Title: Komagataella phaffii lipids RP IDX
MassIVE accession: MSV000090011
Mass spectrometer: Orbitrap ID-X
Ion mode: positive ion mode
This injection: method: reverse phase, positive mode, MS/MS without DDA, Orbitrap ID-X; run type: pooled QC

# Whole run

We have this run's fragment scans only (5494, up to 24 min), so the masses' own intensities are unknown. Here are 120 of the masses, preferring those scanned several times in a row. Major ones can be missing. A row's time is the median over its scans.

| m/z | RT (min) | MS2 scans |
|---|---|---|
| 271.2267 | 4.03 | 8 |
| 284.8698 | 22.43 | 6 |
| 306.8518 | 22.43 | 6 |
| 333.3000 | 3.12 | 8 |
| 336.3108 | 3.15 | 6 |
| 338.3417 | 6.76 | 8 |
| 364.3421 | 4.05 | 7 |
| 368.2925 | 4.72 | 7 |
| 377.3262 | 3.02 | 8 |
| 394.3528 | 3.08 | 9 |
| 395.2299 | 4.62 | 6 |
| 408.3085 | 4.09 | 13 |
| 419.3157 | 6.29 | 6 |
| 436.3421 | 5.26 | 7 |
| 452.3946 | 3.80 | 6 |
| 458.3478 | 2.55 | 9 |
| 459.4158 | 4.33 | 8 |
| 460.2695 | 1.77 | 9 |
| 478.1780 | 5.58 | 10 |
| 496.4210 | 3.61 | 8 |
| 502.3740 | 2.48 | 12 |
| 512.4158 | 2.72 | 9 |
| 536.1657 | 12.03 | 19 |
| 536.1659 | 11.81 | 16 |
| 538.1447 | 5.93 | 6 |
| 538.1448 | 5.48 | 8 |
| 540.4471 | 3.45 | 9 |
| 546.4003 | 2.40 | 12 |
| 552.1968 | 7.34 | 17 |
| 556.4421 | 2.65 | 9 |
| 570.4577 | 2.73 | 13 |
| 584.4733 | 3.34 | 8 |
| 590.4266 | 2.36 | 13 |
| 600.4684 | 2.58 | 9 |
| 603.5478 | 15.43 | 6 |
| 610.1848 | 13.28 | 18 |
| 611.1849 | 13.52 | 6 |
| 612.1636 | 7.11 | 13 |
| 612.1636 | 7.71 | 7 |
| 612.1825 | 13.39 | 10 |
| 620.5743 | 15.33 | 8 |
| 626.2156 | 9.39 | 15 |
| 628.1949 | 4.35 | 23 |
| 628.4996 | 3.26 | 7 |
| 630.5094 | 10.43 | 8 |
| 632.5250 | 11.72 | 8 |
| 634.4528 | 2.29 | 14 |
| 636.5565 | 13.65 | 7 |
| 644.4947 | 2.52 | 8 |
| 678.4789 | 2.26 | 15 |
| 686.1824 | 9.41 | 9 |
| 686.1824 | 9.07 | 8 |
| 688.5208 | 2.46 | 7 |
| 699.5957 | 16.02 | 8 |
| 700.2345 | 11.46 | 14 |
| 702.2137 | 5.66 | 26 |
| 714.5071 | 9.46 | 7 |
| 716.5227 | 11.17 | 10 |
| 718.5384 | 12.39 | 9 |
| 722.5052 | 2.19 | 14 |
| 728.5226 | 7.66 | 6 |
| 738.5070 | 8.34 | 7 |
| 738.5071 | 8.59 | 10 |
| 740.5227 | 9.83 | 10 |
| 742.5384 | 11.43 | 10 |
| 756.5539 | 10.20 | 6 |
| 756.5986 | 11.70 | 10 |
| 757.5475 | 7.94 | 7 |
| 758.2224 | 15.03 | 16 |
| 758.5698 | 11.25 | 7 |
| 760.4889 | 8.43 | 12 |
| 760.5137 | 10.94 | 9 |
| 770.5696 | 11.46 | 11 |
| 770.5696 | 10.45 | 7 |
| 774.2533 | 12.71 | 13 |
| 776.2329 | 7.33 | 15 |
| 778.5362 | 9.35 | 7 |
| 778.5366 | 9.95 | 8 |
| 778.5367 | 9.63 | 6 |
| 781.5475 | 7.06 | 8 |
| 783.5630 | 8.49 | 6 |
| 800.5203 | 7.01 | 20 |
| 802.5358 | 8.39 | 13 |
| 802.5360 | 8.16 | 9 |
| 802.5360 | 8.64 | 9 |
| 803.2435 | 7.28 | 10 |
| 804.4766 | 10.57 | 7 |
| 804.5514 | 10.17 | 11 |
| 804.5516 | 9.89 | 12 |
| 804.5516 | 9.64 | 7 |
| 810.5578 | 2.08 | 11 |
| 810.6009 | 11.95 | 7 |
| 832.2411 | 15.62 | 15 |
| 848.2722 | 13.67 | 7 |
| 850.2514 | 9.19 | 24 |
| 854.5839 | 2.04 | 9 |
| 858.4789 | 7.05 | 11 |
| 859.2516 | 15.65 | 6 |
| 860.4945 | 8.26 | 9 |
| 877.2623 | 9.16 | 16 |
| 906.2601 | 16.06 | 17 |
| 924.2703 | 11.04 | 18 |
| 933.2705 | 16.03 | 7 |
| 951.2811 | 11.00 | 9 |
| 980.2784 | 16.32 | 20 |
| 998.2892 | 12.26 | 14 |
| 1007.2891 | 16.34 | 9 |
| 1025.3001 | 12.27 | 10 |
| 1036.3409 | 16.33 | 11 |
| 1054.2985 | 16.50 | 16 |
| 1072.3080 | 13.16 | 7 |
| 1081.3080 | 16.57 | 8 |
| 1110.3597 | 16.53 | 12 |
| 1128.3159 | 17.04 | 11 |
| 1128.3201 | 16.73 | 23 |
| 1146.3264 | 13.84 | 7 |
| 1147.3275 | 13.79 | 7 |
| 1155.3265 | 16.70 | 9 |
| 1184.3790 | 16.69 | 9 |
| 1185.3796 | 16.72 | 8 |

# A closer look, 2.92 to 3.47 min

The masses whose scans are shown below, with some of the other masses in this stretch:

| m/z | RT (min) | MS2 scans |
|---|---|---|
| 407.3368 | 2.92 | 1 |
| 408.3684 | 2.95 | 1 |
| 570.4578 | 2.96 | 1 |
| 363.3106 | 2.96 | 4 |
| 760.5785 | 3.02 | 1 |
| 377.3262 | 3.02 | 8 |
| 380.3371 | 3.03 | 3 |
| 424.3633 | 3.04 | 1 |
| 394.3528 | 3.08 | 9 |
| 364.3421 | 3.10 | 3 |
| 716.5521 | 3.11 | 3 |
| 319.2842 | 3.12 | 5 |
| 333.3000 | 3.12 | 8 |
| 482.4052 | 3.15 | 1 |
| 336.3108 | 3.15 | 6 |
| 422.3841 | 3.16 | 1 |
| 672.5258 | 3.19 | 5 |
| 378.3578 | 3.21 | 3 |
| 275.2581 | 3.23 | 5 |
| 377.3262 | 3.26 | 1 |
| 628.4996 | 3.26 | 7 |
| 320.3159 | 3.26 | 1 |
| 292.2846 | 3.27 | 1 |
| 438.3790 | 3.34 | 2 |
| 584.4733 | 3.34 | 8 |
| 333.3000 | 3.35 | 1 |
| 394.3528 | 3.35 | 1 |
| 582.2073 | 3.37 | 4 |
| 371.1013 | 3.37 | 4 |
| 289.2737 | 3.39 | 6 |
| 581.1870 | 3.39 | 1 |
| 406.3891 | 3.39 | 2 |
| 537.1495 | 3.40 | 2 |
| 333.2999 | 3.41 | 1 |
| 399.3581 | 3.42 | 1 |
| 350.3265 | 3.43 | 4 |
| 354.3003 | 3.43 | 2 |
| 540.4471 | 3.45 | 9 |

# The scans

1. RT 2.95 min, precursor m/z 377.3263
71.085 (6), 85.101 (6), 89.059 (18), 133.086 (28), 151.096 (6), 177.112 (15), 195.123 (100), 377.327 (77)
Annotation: C21H45O5+; most likely C21H44O5 as [M+H]+. No structure assigned.
Chance of each structure for C21H44O5 [M+H]+:
  2-[2-[2-(2-tridecoxyethoxy)ethoxy]ethoxy]ethanol, CCCCCCCCCCCCCOCCOCCOCCOCCO: 43%
  2-[2-[2-[2-(11-methyldodecoxy)ethoxy]ethoxy]ethoxy]ethanol, CC(C)CCCCCCCCCCOCCOCCOCCOCCO: 5%
  not listed: 52%
Fragment ions:
  m/z 377.327 precursor
  m/z 195.123 C8H19O5+
  m/z 151.096 C6H15O4+
  m/z 85.101 C6H13+
  m/z 71.085 C5H11+

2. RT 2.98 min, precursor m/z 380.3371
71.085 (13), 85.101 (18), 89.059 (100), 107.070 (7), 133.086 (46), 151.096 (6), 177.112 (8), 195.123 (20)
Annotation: [M+NH4]+ of C20H42O5; probably 3,6,9,12-Tetraoxatetracosan-1-ol, CCCCCCCCCCCCOCCOCCOCCOCCO or a near isomer.
Fragment ions:
  m/z 195.123 C8H19O5+
  m/z 151.096 C6H15O4+
  m/z 107.070 C4H11O3+
  m/z 85.101 C6H13+
  m/z 71.085 C5H11+

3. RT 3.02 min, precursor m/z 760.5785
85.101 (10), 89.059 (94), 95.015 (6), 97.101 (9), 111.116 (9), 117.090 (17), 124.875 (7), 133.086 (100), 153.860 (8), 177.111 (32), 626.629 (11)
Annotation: C38H82NO13+; most likely C38H78O13 as [M+NH4]+. No structure assigned.
Fragment ions:
  m/z 177.111 C8H17O4+
  m/z 133.086 C6H13O3+
  m/z 117.090 C6H13O2+
  m/z 111.116 C8H15+
  m/z 97.101 C7H13+
  m/z 89.059 C4H9O2+
  m/z 85.101 C6H13+

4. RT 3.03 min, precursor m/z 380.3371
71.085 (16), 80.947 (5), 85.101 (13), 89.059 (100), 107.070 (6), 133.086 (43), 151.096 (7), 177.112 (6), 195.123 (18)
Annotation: [M+NH4]+ of C20H42O5; probably 3,6,9,12-Tetraoxatetracosan-1-ol, CCCCCCCCCCCCOCCOCCOCCOCCO or a near isomer.
Fragment ions:
  m/z 195.123 C8H19O5+
  m/z 151.096 C6H15O4+
  m/z 107.070 C4H11O3+
  m/z 85.101 C6H13+
  m/z 71.085 C5H11+

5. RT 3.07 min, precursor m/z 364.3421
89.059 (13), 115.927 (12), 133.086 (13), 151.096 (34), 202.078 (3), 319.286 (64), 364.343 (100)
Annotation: Tentative composition C20H46NO4+. The call may need more than this one scan.

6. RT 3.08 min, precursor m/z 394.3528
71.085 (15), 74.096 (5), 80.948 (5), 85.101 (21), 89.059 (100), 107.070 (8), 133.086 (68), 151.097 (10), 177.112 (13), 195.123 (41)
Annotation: Comes out with scan 1, and the two masses fit one molecule, C21H44O5, as [M+H]+ there and [M+NH4]+ here. So this ion is probably C21H48NO5+.
Fragment ions:
  m/z 195.123 C8H19O5+
  m/z 151.097 C6H15O4+
  m/z 107.070 C4H11O3+
  m/z 85.101 C6H13+
  m/z 71.085 C5H11+

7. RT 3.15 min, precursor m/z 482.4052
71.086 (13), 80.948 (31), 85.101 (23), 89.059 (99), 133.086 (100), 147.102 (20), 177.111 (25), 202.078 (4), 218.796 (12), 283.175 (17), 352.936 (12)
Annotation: C25H56NO7+; most likely C25H52O7 as [M+NH4]+. No structure assigned.
Chance of each structure for C25H52O7 [M+NH4]+:
  CCCCCCCCCCCCCOCCOCCOCCOCCOCCOCCO: 29%
  CCCCCCCCCCCC(C)OCCOCCOCCOCCOCCOCCO (in silico): 6%
  not listed: 65%
Fragment ions:
  m/z 283.175 C12H27O7+
  m/z 147.102 C7H15O3+
  m/z 85.101 C6H13+
  m/z 71.086 C5H11+

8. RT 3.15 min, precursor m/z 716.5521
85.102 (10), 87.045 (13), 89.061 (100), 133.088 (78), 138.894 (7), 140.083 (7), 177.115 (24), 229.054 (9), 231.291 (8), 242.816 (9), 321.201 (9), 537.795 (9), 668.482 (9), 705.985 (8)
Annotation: Composition C36H78NO12+; not identified further. This scan alone may not settle the call.
Fragment ions:
  m/z 229.054 C6H13O9+
  m/z 177.115 C11H15NO+•
  m/z 87.045 C4H7O2+
  m/z 85.102 C6H13+

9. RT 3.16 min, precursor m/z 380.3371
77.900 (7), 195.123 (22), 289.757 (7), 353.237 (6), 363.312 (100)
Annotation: Composition C20H46NO5+; not identified further. This scan alone may not settle the call.

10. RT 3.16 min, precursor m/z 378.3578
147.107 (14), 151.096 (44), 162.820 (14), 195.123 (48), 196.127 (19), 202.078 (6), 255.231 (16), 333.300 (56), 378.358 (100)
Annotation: Losses from the precursor: C2H7N to 333.300. Fragments with one fitting formula: 151.096 C6H15O4+. No formula scored well. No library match.

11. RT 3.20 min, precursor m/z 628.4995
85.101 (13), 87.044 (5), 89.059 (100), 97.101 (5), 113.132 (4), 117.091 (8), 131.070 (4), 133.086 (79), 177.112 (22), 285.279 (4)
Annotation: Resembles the [M+NH4]+ spectrum of Polidocanol (CCCCCCCCCCCCOCCOCCOCCOCCOCCOCCOCCOCCOCCO, m/z 600.4681); the precursor differs by +C2H4. That gives C32H66O10 ([M+NH4]+). Most simply C2H4 more (chain two carbons longer, or two methyls), position undetermined. The link is tentative.
Fragment ions:
  m/z 177.112 C8H17O4+
  m/z 133.086 C6H13O3+
  m/z 131.070 C6H11O3+
  m/z 117.091 C6H13O2+
  m/z 113.132 C8H17+
  m/z 97.101 C7H13+
  m/z 89.059 C4H9O2+
  m/z 87.044 C4H7O2+
  m/z 85.101 C6H13+

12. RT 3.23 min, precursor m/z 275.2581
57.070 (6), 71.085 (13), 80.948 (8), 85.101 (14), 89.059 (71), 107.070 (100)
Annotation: Composition C16H35O3+; not identified further. Class: Organooxygen compounds.
Fragment ions:
  m/z 107.070 C4H11O3+
  m/z 85.101 C6H13+
  m/z 71.085 C5H11+
  m/z 57.070 C4H9+

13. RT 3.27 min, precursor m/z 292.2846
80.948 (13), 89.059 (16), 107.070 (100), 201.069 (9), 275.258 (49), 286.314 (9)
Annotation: [M+NH4]+ of C16H34O3; a weak lead is 2-(2-dodecoxyethoxy)ethanol, CCCCCCCCCCCCOCCOCCO or something close to it.
Fragment ions:
  m/z 275.258 C16H35O3+ (NH3 lost)
  m/z 107.070 C4H11O3+

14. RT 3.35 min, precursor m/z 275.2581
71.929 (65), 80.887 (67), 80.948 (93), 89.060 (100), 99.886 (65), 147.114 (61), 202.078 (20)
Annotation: Elutes with scan 13, and together they fit one molecule, C16H34O3, as [M+NH4]+ there and [M+H]+ here. That would make the ion C16H35O3+.

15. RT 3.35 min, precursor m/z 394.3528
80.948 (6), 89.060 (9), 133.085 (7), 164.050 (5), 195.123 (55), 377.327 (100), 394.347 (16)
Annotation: C21H48NO5+; most likely C21H44O5 as [M+NH4]+. No structure assigned.

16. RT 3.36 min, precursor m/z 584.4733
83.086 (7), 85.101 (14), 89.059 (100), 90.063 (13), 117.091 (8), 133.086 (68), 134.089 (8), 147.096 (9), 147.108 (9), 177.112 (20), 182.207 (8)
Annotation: [M+NH4]+ of C30H62O9; a weak lead is CCCCCCCCCCCCCCOCCOCCOCCOCCOCCOCCOCCOCCO or something close to it. Class: Organooxygen compounds.
Fragment ions:
  m/z 177.112 C8H17O4+
  m/z 133.086 C6H13O3+
  m/z 117.091 C6H13O2+
  m/z 89.059 C4H9O2+
  m/z 85.101 C6H13+
  m/z 83.086 C6H11+

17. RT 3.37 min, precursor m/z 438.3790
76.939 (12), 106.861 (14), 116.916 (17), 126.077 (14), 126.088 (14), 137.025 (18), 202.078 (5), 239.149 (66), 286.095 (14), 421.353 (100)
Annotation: Composition C23H52NO6+; not identified further. This scan alone may not settle the call.

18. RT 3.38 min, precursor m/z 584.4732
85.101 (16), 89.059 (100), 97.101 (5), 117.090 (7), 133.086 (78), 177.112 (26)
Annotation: [M+NH4]+ of C30H62O9; a weak lead is CCCCCCCCCCCCCCOCCOCCOCCOCCOCCOCCOCCOCCO or something close to it. Class: Organooxygen compounds.
Fragment ions:
  m/z 177.112 C8H17O4+
  m/z 133.086 C6H13O3+
  m/z 117.090 C6H13O2+
  m/z 97.101 C7H13+
  m/z 89.059 C4H9O2+
  m/z 85.101 C6H13+

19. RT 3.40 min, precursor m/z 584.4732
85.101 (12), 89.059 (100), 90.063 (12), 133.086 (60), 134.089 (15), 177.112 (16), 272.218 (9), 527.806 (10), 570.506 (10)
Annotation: [M+NH4]+ of C30H62O9; a weak lead is CCCCCCCCCCCCCCOCCOCCOCCOCCOCCOCCOCCOCCO or something close to it.
Fragment ions:
  m/z 177.112 C8H17O4+
  m/z 133.086 C6H13O3+
  m/z 89.059 C4H9O2+
  m/z 85.101 C6H13+

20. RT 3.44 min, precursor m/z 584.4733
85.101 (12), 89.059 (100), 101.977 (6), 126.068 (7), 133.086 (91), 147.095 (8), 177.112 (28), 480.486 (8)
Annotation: [M+NH4]+ of C30H62O9; a weak lead is CCCCCCCCCCCCCCOCCOCCOCCOCCOCCOCCOCCOCCO or something close to it.
Fragment ions:
  m/z 177.112 C8H17O4+
  m/z 133.086 C6H13O3+
  m/z 89.059 C4H9O2+
  m/z 85.101 C6H13+

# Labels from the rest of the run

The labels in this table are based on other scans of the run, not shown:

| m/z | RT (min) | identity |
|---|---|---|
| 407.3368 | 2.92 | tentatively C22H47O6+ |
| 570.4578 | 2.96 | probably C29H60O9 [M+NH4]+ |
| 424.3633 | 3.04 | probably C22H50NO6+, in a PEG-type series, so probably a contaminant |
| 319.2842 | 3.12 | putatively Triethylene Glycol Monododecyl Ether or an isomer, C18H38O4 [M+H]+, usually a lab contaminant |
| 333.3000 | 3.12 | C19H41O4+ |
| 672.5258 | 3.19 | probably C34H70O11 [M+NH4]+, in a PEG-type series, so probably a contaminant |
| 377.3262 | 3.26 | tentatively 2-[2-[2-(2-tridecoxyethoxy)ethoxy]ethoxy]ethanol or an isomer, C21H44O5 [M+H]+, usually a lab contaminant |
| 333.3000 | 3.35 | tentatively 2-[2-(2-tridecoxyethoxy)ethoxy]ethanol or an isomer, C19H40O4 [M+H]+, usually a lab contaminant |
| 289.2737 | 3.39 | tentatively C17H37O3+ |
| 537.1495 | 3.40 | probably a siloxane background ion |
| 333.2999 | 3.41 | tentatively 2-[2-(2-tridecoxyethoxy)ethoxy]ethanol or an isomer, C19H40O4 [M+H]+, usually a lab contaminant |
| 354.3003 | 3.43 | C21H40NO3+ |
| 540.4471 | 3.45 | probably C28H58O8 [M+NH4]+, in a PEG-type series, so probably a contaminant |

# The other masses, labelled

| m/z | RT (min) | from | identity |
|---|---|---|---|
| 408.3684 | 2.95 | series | likely an ethoxylated polymer, one of a series 44.026 Da apart in neutral mass |
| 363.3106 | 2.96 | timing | probably [M+H]+ of the molecule that gives 380.3371 (likely 3,6,9,12-Tetraoxatetracosan-1-ol or an isomer), usually a lab contaminant |
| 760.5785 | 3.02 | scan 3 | probably C38H78O13 [M+NH4]+, in a PEG-type series, so probably a contaminant |
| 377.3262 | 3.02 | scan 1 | probably C21H44O5 [M+H]+ |
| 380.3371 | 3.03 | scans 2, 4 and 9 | likely 3,6,9,12-Tetraoxatetracosan-1-ol or an isomer, C20H42O5 [M+NH4]+, usually a lab contaminant |
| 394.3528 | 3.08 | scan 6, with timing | probably [M+NH4]+ of the molecule that gives 377.3262 (C21H44O5) |
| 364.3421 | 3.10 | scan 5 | tentatively C20H46NO4+, in a PEG-type series, so probably a contaminant |
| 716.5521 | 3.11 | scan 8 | probably C36H78NO12+, in a PEG-type series, so probably a contaminant |
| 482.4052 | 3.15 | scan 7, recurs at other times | probably C25H52O7 [M+NH4]+ (perhaps background, or a peak's tail) |
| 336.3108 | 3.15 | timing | probably [M+NH4]+ of the molecule that gives 319.2842 (putatively Triethylene Glycol Monododecyl Ether or an isomer), usually a lab contaminant |
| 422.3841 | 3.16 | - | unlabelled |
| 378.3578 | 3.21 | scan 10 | unlabelled |
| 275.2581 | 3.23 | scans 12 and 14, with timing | probably [M+H]+ of the molecule that gives 292.2846 (tentatively 2-(2-dodecoxyethoxy)ethanol or an isomer), usually a lab contaminant |
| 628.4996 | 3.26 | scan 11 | probably C32H66O10 [M+NH4]+, in a PEG-type series, so probably a contaminant |
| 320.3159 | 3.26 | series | likely an ethoxylated polymer, one of a series 44.026 Da apart in neutral mass |
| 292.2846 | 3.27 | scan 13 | tentatively 2-(2-dodecoxyethoxy)ethanol or an isomer, C16H34O3 [M+NH4]+, usually a lab contaminant |
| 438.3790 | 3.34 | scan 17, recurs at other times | probably C23H52NO6+ (perhaps background, or a peak's tail) |
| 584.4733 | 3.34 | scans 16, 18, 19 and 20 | tentatively CCCCCCCCCCCCCCOCCOCCOCCOCCOCCOCCOCCOCCO or an isomer, C30H62O9 [M+NH4]+, usually a lab contaminant |
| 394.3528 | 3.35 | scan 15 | probably C21H44O5 [M+NH4]+ |
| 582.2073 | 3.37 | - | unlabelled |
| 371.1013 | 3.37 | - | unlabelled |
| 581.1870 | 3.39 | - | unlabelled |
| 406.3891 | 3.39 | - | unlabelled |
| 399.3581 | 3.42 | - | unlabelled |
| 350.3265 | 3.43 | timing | probably [M+NH4]+ of the molecule that gives 333.2999 (tentatively 2-[2-(2-tridecoxyethoxy)ethoxy]ethanol or an isomer), usually a lab contaminant |

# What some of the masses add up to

- At 3.02 min, 2 masses probably come from one molecule, C21H44O5: 377.3262 [M+H]+ and 394.3528 [M+NH4]+.
- At 3.03 min, 2 masses probably come from one molecule, likely 3,6,9,12-Tetraoxatetracosan-1-ol or an isomer (C20H42O5), usually a lab contaminant: 380.3371 [M+NH4]+ and 363.3106 [M+H]+.
- At 3.12 min, 2 masses probably come from one molecule, putatively Triethylene Glycol Monododecyl Ether or an isomer (C18H38O4), usually a lab contaminant: 319.2842 [M+H]+ and 336.3108 [M+NH4]+.
- At 3.27 min, 2 masses probably come from one molecule, tentatively 2-(2-dodecoxyethoxy)ethanol or an isomer (C16H34O3), usually a lab contaminant: 292.2846 [M+NH4]+ and 275.2581 [M+H]+.
- At 3.41 min, 2 masses probably come from one molecule, tentatively 2-[2-(2-tridecoxyethoxy)ethoxy]ethanol or an isomer (C19H40O4), usually a lab contaminant: 333.2999 [M+H]+ and 350.3265 [M+NH4]+.